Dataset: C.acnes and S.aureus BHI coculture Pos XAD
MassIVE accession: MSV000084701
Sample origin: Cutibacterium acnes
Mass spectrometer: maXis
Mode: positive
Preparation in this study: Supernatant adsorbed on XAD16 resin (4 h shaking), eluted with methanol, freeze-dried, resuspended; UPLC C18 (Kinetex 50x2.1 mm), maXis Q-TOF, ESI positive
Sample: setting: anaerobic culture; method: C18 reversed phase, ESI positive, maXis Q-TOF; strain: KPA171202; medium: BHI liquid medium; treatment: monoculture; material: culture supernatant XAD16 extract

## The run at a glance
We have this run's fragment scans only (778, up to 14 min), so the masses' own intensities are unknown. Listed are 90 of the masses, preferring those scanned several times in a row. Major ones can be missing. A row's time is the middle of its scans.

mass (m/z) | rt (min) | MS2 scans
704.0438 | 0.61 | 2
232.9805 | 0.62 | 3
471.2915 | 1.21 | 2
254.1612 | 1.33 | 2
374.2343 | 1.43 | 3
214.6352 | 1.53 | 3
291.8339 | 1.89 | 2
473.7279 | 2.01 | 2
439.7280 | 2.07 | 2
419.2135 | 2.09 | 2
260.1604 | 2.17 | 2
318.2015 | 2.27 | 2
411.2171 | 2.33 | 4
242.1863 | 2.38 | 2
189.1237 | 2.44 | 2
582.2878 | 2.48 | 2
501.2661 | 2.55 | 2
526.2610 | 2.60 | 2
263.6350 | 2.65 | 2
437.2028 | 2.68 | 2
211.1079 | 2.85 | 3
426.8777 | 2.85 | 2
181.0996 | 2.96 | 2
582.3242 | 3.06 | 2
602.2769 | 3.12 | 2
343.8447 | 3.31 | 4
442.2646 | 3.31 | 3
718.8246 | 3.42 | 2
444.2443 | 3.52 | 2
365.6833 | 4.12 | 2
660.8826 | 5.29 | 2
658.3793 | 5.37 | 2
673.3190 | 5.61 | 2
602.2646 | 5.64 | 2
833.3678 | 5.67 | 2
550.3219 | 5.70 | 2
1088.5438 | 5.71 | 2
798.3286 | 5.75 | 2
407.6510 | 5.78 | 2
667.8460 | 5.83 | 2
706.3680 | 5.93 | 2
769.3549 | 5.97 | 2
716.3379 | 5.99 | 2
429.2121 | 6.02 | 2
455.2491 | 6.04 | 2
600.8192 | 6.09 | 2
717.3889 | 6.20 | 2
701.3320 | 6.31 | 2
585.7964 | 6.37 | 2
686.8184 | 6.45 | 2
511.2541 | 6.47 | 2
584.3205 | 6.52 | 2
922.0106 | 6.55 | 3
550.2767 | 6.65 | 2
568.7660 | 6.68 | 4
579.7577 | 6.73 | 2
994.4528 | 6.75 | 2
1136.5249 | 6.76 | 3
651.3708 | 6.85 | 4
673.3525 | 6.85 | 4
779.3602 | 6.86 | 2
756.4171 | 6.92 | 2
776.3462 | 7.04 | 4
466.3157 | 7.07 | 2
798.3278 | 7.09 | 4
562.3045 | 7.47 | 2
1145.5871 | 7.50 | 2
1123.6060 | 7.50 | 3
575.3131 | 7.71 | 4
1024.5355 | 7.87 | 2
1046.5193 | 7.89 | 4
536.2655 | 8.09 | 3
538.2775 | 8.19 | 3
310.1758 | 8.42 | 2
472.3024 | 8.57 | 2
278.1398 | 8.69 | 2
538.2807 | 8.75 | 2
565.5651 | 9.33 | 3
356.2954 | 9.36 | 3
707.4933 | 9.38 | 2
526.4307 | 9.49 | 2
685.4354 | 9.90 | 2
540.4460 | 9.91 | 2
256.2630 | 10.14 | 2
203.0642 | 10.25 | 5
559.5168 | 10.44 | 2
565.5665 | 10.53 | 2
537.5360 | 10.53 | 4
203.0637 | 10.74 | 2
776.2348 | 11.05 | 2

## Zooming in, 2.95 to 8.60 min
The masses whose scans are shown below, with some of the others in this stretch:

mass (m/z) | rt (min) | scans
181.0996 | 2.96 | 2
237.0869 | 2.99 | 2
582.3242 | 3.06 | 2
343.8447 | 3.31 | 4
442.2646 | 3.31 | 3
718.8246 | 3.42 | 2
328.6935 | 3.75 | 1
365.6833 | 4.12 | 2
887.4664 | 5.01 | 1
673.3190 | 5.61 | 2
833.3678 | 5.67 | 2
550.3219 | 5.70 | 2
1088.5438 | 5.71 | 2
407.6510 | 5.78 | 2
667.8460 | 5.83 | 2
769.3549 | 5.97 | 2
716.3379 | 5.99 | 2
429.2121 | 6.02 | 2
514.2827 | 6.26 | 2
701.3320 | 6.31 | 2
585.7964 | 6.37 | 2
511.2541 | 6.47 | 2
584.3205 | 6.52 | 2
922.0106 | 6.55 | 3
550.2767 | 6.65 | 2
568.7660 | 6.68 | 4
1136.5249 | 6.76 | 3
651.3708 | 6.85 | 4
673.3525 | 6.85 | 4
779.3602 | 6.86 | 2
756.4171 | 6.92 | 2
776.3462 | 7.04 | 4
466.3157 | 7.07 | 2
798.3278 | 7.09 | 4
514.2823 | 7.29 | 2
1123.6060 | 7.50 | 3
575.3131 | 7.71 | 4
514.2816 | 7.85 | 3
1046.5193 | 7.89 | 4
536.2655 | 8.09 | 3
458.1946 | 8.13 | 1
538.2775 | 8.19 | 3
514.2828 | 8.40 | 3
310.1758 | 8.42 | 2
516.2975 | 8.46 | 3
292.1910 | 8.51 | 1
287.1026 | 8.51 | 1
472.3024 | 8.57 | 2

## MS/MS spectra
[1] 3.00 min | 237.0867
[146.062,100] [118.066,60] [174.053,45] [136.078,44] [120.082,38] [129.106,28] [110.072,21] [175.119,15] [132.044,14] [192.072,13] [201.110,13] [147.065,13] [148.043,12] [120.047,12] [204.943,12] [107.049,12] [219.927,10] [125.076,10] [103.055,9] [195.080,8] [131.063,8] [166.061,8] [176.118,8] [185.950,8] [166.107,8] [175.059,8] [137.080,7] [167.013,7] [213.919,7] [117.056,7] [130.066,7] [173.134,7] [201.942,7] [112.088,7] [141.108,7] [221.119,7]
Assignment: C11H13N2O4+; most likely C11H12N2O4 as [M+H]+. No structure assigned. Some main peaks are unassigned, so the spectrum may be mixed.

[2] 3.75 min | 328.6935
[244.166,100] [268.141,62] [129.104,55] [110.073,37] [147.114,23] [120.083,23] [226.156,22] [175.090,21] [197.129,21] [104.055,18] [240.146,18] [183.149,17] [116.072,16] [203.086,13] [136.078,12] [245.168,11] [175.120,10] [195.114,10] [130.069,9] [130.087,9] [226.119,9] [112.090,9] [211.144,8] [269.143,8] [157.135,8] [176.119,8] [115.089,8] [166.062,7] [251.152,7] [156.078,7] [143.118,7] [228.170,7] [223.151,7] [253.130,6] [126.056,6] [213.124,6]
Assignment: No annotation.

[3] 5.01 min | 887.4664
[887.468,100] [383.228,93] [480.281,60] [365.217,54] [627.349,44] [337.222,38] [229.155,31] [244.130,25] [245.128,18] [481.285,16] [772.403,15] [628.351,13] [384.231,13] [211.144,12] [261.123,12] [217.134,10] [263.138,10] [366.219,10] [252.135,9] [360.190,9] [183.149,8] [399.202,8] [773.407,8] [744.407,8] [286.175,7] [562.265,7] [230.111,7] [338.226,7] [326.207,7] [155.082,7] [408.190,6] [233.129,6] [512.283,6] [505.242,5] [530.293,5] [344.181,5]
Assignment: C46H63N8O10+; most likely C46H62N8O10 as [M+H]+. No structure assigned. (p = 0.92). Likely class: Carboxylic acids and derivatives.
Ranked candidates for C46H62N8O10 [M+H]+:
- CCC(C)C(NC(=O)C1CCCN1C(=O)CNC(=O)C1CCCN1C(=O)C(Cc1ccccc1)NC(=O)C1CCCN1C(=O)C(N)Cc1ccc(O)cc1)C(=O)N1CCCC1C(=O)O (0.38)
- CC(C)CC(NC(=O)C1CCCN1C(=O)CNC(=O)C1CCCN1C(=O)C(Cc1ccccc1)NC(=O)C1CCCN1C(=O)C(N)Cc1ccc(O)cc1)C(=O)N1CCCC1C(=O)O (in silico) (0.03)
- other (0.59)
Peaks:
- 887.468 = precursor
- 263.138 = C14H19N2O3+
- 261.123 = C14H17N2O3+
- 245.128 = C14H17N2O2+
- 233.129 = C13H17N2O2+
- 229.155 = C11H21N2O3+
- 217.134 = C13H17N2O+
- 211.144 = C11H19N2O2+
- 183.149 = C10H19N2O+

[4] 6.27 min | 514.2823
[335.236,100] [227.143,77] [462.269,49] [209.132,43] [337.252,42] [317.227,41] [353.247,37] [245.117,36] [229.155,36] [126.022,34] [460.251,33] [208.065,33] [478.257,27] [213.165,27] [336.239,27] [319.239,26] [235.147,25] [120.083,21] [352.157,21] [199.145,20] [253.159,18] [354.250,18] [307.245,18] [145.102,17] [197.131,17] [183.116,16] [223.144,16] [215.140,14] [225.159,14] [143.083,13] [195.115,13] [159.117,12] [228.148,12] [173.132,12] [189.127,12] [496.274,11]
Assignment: Ion formula C26H44NO7S+; adduct and structure open. (p = 1.00). Likely class: Steroids and steroid derivatives.
Peaks:
- 496.274 = C26H42NO6S+ (loss of H2O)
- 460.251 = C26H38NO4S+ (loss of 3 H2O)
- 353.247 = C24H33O2+
- 352.157 = C18H26NO4S+ (loss of C8H18O3)
- 337.252 = C24H33O+
- 335.236 = C24H31O+
- 319.239 = C24H31+
- 307.245 = C20H35S+
- 253.159 = C18H21O+
- 245.117 = C15H17O3+
- 235.147 = C18H19+
- 227.143 = C16H19O+
- 209.132 = C16H17+
- 197.131 = C15H17+
- 195.115 = C15H15+
- 189.127 = C13H17O+
- 183.116 = C14H15+
- 173.132 = C13H17+
- 159.117 = C12H15+
- 126.022 = C2H8NO3S+
- 120.083 = C5H14NS+

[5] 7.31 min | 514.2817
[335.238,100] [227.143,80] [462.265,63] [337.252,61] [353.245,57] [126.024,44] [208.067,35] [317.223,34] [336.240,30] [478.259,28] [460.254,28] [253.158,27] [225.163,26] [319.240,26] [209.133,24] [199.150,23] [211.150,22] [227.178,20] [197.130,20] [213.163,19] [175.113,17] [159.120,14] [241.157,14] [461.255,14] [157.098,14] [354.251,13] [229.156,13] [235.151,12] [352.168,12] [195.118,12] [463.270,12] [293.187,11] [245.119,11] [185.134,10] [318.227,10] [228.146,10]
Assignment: Ion formula C26H44NO7S+; adduct and structure open. (p = 0.99). Likely class: Steroids and steroid derivatives.
Peaks:
- 478.259 = C26H40NO5S+ (loss of 2 H2O)
- 461.255 = C23H41O7S+ (loss of C3H3N)
- 353.245 = C24H33O2+
- 352.168 = C19H28O4S+•
- 337.252 = C24H33O+
- 335.238 = C21H35OS+ (loss of C5H9NO6)
- 319.240 = C24H31+
- 317.223 = C24H29+
- 253.158 = C18H21O+
- 245.119 = C12H21O3S+
- 241.157 = C17H21O+
- 235.151 = C15H23S+
- 227.178 = C17H23+
- 227.143 = C16H19O+
- 225.163 = C17H21+
- 213.163 = C16H21+
- 211.150 = C13H23S+
- 199.150 = C12H23S+
- 159.120 = C9H19S+

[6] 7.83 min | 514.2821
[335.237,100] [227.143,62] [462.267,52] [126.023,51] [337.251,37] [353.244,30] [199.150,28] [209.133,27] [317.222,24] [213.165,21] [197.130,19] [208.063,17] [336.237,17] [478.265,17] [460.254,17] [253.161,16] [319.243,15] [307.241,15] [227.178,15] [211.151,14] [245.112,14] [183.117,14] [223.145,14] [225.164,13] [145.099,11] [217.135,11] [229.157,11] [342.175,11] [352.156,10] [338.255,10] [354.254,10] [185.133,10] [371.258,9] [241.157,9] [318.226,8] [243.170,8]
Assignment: Ion formula C26H44NO7S+; adduct and structure open. (p = 1.00).
Peaks:
- 352.156 = C18H26NO4S+ (loss of C8H18O3)
- 337.251 = C24H33O+
- 336.237 = C16H34NO6+ (loss of C10H10OS)
- 319.243 = C21H35S+ (loss of C5H9NO7)
- 307.241 = C23H31+
- 253.161 = C15H25OS+
- 241.157 = C17H21O+
- 229.157 = C16H21O+
- 227.178 = C17H23+
- 227.143 = C16H19O+
- 225.164 = C17H21+
- 211.151 = C13H23S+
- 209.133 = C16H17+
- 208.063 = C7H14NO4S+
- 199.150 = C12H23S+
- 183.117 = C14H15+

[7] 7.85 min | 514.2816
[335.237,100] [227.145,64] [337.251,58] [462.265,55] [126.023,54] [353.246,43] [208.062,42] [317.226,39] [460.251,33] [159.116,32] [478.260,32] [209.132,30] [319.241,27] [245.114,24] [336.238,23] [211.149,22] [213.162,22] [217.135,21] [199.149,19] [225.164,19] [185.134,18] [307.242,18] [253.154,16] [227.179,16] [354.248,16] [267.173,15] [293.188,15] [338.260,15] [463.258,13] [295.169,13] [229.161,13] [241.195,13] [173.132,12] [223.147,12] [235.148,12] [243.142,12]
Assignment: Ion formula C26H44NO7S+; adduct and structure open. (p = 1.00). Likely class: Steroids and steroid derivatives.
Peaks:
- 478.260 = C26H40NO5S+ (loss of 2 H2O)
- 460.251 = C26H38NO4S+ (loss of 3 H2O)
- 353.246 = C24H33O2+
- 338.260 = C24H34O+•
- 337.251 = C24H33O+
- 335.237 = C24H31O+
- 319.241 = C24H31+
- 317.226 = C24H29+
- 307.242 = C23H31+
- 267.173 = C19H23O+
- 241.195 = C18H25+
- 235.148 = C18H19+
- 229.161 = C13H25OS+
- 227.179 = C17H23+
- 227.145 = C13H23OS+
- 225.164 = C17H21+
- 223.147 = C17H19+
- 213.162 = C16H21+
- 209.132 = C16H17+
- 208.062 = C7H14NO4S+
- 199.149 = C15H19+
- 173.132 = C13H17+
- 159.116 = C12H15+

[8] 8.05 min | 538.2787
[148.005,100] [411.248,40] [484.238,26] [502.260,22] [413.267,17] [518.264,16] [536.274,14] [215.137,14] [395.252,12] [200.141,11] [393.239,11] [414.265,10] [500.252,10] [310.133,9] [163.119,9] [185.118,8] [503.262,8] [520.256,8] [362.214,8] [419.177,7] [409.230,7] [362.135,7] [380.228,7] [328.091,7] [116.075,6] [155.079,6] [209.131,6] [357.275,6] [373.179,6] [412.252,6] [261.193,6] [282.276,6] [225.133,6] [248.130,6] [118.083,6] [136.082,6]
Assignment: Ion formula C26H45NNaO7S+; adduct and structure open. A better scan would help confirm this.

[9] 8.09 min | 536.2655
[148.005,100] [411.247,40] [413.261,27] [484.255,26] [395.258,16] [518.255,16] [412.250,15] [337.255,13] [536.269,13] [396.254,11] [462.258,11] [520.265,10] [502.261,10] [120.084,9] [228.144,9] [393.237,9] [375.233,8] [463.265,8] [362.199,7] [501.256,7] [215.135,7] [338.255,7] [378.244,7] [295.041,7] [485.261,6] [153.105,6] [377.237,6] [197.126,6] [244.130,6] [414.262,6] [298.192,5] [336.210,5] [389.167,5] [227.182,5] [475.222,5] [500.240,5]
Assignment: C26H43NNaO7S+; most likely C26H43NO7S as [M+Na]+. No structure assigned. (p = 0.94). Likely class: Steroids and steroid derivatives.
Peaks:
- 536.269 = precursor
- 518.255 = C26H41NNaO6S+ (loss of H2O)
- 411.247 = C24H36NaO4+ (loss of C2H7NO3S)
- 362.199 = C17H32NO5S+ (loss of C9H11NaO2)
- 338.255 = C16H36NO6+ (loss of C10H7NaOS)
- 337.255 = C21H37OS+ (loss of C5H6NNaO6)
- 244.130 = C13H19NNaO2+
- 227.182 = C14H27S+
- 148.005 = C4H6NO3S+
- 120.084 = C5H14NS+

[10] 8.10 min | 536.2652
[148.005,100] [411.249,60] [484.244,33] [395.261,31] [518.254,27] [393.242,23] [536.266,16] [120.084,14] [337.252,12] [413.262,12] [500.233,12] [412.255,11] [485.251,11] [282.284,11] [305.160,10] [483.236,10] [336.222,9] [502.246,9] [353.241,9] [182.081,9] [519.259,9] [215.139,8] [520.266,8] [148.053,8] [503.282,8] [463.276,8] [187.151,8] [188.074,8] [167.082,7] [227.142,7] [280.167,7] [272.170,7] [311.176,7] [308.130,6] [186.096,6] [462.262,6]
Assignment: C26H43NNaO7S+; most likely C26H43NO7S as [M+Na]+. No structure assigned. (p = 0.98). Likely class: Steroids and steroid derivatives.
Ranked candidates for C26H43NO7S [M+Na]+:
- 7-oxo-taurodeoxycholate, CC(CCC(=O)NCCS(=O)(=O)O)C1CCC2C3C(=O)CC4CC(O)CCC4(C)C3CC(O)C12C (0.24)
- other (0.76)
Peaks:
- 536.266 = precursor
- 518.254 = C26H41NNaO6S+ (loss of H2O)
- 483.236 = C23H40NaO7S+ (loss of C3H3N)
- 462.262 = C24H41NNaO4S+ (loss of C2H2O3)
- 411.249 = C24H36NaO4+ (loss of C2H7NO3S)
- 395.261 = C23H39O3S+ (loss of C3H4NNaO4)
- 305.160 = C14H25O7+
- 280.167 = C17H23NNaO+
- 215.139 = C13H20NaO+
- 188.074 = C8H14NO2S+
- 187.151 = C11H23S+
- 182.081 = C9H12NO3+
- 120.084 = C5H14NS+

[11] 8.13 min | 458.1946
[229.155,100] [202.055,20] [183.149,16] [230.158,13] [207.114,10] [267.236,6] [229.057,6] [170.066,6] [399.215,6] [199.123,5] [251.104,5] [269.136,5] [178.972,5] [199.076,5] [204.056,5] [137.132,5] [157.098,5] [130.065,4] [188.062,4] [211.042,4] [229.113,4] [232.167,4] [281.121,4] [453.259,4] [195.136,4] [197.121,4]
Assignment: Tentative composition C20H32N3O7S+. (p = 0.60).
Peaks:
- 229.155 = C11H21N2O3+
- 211.042 = C10H11O3S+
- 202.055 = C11H10N2S+•
- 199.123 = C13H15N2+
- 183.149 = C10H19N2O+
- 170.066 = C4H12NO6+
- 157.098 = C7H13N2O2+
- 137.132 = C10H17+
- 130.065 = C9H8N+

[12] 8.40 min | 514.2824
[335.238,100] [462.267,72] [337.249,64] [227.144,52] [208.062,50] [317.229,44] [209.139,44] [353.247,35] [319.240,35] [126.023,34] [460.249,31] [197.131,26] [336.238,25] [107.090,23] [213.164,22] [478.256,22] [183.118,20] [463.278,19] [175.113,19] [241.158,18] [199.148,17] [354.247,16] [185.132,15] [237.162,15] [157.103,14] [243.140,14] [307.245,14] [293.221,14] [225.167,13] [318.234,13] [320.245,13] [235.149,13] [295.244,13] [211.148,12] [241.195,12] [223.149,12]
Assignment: Ion formula C26H44NO7S+; adduct and structure open. (p = 0.99). Likely class: Steroids and steroid derivatives.
Peaks:
- 460.249 = C26H38NO4S+ (loss of 3 H2O)
- 353.247 = C24H33O2+
- 336.238 = C16H34NO6+ (loss of C10H10OS)
- 319.240 = C24H31+
- 317.229 = C21H33S+ (loss of C5H11NO7)
- 307.245 = C20H35S+
- 295.244 = C19H35S+
- 243.140 = C13H23O2S+
- 241.195 = C18H25+
- 241.158 = C17H21O+
- 237.162 = C18H21+
- 225.167 = C14H25S+
- 223.149 = C14H23S+
- 213.164 = C16H21+
- 211.148 = C16H19+
- 209.139 = C9H21O5+
- 199.148 = C15H19+
- 197.131 = C15H17+
- 185.132 = C14H17+
- 183.118 = C11H19S+

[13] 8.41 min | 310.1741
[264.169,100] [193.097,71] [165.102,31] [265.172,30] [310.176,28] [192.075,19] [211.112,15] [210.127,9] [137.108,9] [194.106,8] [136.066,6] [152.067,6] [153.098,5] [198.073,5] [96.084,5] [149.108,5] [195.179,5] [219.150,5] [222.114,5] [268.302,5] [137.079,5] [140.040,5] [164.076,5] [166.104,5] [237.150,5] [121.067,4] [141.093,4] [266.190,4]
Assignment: C15H24N3O4+; most likely C15H23N3O4 as [M+H]+. No structure assigned. (p = 0.93). Likely class: Carboxylic acids and derivatives. A better scan would help confirm this.
Peaks:
- 310.176 = precursor
- 264.169 = C14H22N3O2+ (loss of CH2O2)
- 219.150 = C13H19N2O+ (loss of C2H5NO3)
- 193.097 = C10H13N2O2+ (loss of C5H11NO2)
- 192.075 = C9H10N3O2+ (loss of C6H14O2)
- 165.102 = C9H13N2O+ (loss of C6H11NO3)

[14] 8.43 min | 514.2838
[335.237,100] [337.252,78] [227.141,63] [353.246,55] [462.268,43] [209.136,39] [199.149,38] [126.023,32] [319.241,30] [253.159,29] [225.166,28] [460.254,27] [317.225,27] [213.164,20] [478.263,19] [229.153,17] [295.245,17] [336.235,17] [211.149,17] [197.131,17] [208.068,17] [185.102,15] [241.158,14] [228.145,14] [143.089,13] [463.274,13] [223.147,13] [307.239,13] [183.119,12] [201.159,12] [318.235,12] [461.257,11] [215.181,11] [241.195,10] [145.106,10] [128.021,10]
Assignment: Ion formula C26H44NO7S+; adduct and structure open. (p = 0.99). Likely class: Steroids and steroid derivatives.
Peaks:
- 478.263 = C26H40NO5S+ (loss of 2 H2O)
- 353.246 = C24H33O2+
- 337.252 = C24H33O+
- 336.235 = C20H34NOS+ (loss of C6H10O6)
- 335.237 = C24H31O+
- 319.241 = C24H31+
- 318.235 = C21H34S+•
- 317.225 = C24H29+
- 307.239 = C23H31+
- 295.245 = C19H35S+
- 253.159 = C18H21O+
- 241.195 = C18H25+
- 241.158 = C17H21O+
- 227.141 = C16H19O+
- 225.166 = C14H25S+
- 223.147 = C17H19+
- 215.181 = C13H27S+
- 213.164 = C16H21+
- 209.136 = C13H21S+
- 197.131 = C15H17+
- 183.119 = C11H19S+
- 143.089 = C8H15S+

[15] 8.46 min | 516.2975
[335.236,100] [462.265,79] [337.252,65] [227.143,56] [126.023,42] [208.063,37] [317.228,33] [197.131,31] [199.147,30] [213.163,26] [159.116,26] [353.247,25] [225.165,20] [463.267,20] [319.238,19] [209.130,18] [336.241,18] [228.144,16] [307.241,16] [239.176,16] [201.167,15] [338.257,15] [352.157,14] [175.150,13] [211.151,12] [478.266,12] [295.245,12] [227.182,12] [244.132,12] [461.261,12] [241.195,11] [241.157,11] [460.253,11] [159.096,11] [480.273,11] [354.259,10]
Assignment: Taurocholic acid, CC(CCC(=O)NCCS(=O)(=O)O)C1CCC2C3C(O)CC4CC(O)CCC4(C)C3CC(O)C12C or a close isomer (C26H45NO7S, [M+H]+). (p = 0.93). Likely class: Steroids and steroid derivatives.
Ranked candidates for C26H45NO7S [M+H]+:
- Taurocholic acid, CC(CCC(=O)NCCS(=O)(=O)O)C1CCC2C3C(O)CC4CC(O)CCC4(C)C3CC(O)C12C (0.17)
- CC(CCC(=O)NCCS(=O)(=O)O)C1CCC2C3(O)CCC4CC(O)CCC4(C)C3CC(O)C12C (0.09)
- CC(CCC(=O)NCCS(=O)(=O)O)C1CCC2C3CC(O)C4CC(O)CCC4(C)C3CC(O)C12C (0.04)
- CC(CCC(=O)NCCS(=O)(=O)O)C1CCC2C3C(O)CC4CC(O)CCC4(C)C3C(O)CC12C (0.04)
- taurohyocholic acid, CC(CCC(=O)NCCS(=O)(=O)O)C1CCC2C3C(O)C(O)C4CC(O)CCC4(C)C3CCC12C (0.04)
- other (0.62)
Peaks:
- 480.273 = C26H42NO5S+ (loss of 2 H2O)
- 462.265 = C26H40NO4S+ (loss of 3 H2O)
- 353.247 = C24H33O2+
- 337.252 = C24H33O+
- 335.236 = C24H31O+
- 317.228 = C21H33S+ (loss of C5H13NO7)
- 307.241 = C23H31+
- 295.245 = C19H35S+
- 244.132 = C15H18NO2+
- 241.195 = C18H25+
- 241.157 = C17H21O+
- 227.182 = C14H27S+
- 227.143 = C16H19O+
- 213.163 = C16H21+
- 211.151 = C13H23S+
- 208.063 = C7H14NO4S+
- 201.167 = C12H25S+
- 199.147 = C15H19+
- 197.131 = C15H17+
- 175.150 = C10H23S+
- 159.116 = C12H15+

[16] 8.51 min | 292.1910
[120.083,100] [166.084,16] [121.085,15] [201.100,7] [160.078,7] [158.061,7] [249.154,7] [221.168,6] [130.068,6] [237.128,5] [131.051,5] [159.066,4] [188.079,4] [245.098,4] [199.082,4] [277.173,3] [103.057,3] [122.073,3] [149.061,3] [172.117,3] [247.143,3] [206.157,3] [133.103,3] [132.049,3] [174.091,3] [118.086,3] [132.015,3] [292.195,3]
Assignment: Ion formula C17H26NO3+; adduct and structure open. A better scan would help confirm this. Some main peaks are unassigned, so the spectrum may be mixed.

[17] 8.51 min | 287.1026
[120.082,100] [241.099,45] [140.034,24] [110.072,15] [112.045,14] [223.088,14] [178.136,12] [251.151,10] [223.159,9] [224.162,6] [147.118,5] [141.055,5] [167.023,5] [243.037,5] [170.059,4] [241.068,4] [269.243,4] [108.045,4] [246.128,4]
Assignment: Ion formula C15H15N2O4+; adduct and structure open. A better scan would help confirm this.

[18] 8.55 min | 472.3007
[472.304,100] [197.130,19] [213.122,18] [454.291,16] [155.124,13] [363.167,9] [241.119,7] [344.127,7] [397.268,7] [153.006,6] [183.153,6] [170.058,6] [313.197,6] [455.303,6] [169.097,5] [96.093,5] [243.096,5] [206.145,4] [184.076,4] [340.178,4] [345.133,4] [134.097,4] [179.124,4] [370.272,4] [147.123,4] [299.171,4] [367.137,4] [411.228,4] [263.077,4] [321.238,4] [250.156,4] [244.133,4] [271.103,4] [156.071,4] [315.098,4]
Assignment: Tentative composition C26H43NNaO5+. This ion alone may not settle the call.

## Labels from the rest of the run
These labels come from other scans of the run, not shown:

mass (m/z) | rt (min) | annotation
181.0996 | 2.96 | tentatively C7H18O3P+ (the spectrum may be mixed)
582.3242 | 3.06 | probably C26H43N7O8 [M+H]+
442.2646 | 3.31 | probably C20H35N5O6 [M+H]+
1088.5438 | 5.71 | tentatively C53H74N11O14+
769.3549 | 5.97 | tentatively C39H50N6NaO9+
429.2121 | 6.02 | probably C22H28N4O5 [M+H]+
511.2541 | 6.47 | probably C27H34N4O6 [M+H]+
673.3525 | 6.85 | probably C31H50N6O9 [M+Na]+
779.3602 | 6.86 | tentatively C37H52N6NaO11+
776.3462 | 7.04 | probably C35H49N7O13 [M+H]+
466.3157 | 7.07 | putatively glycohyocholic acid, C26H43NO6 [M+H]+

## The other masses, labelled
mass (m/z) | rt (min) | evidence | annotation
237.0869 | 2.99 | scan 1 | probably C11H12N2O4 [M+H]+ (the spectrum may be mixed)
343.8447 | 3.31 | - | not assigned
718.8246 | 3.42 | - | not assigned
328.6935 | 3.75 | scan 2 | not assigned
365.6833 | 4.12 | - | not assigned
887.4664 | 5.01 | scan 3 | probably C46H62N8O10 [M+H]+
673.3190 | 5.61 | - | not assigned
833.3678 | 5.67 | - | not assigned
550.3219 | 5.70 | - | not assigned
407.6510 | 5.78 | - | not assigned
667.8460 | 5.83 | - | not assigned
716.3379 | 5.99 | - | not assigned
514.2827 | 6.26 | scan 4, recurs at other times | C26H44NO7S+ (perhaps background, or a peak's tail)
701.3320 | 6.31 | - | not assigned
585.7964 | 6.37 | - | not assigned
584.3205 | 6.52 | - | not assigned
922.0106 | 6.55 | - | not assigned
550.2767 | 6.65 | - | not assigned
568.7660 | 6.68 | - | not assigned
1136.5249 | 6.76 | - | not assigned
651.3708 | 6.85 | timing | probably [M+H]+ of the molecule that gives 673.3525 (C31H50N6O9)
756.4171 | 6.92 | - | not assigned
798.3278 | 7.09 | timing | probably [M+Na]+ of the molecule that gives 776.3462 (C35H49N7O13)
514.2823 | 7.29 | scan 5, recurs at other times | C26H44NO7S+ (perhaps background, or a peak's tail)
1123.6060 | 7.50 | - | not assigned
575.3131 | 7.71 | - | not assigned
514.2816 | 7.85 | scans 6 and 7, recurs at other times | C26H44NO7S+ (perhaps background, or a peak's tail)
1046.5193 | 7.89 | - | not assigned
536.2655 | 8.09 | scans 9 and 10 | probably C26H43NO7S [M+Na]+
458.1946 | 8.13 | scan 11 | tentatively C20H32N3O7S+
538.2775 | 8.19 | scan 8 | probably C26H45NNaO7S+
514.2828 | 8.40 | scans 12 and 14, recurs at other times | C26H44NO7S+ (perhaps background, or a peak's tail)
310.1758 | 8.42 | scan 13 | probably C15H23N3O4 [M+H]+
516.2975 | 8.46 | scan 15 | Taurocholic acid or an isomer, C26H45NO7S [M+H]+
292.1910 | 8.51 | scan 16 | probably C17H26NO3+ (the spectrum may be mixed)
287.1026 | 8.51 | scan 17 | probably C15H15N2O4+
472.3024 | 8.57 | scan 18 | tentatively C26H43NNaO5+

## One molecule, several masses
- At 6.85 min, 2 masses probably come from one molecule, C31H50N6O9: 673.3525 [M+Na]+ and 651.3708 [M+H]+.
- At 7.04 min, 2 masses probably come from one molecule, C35H49N7O13: 776.3462 [M+H]+ and 798.3278 [M+Na]+.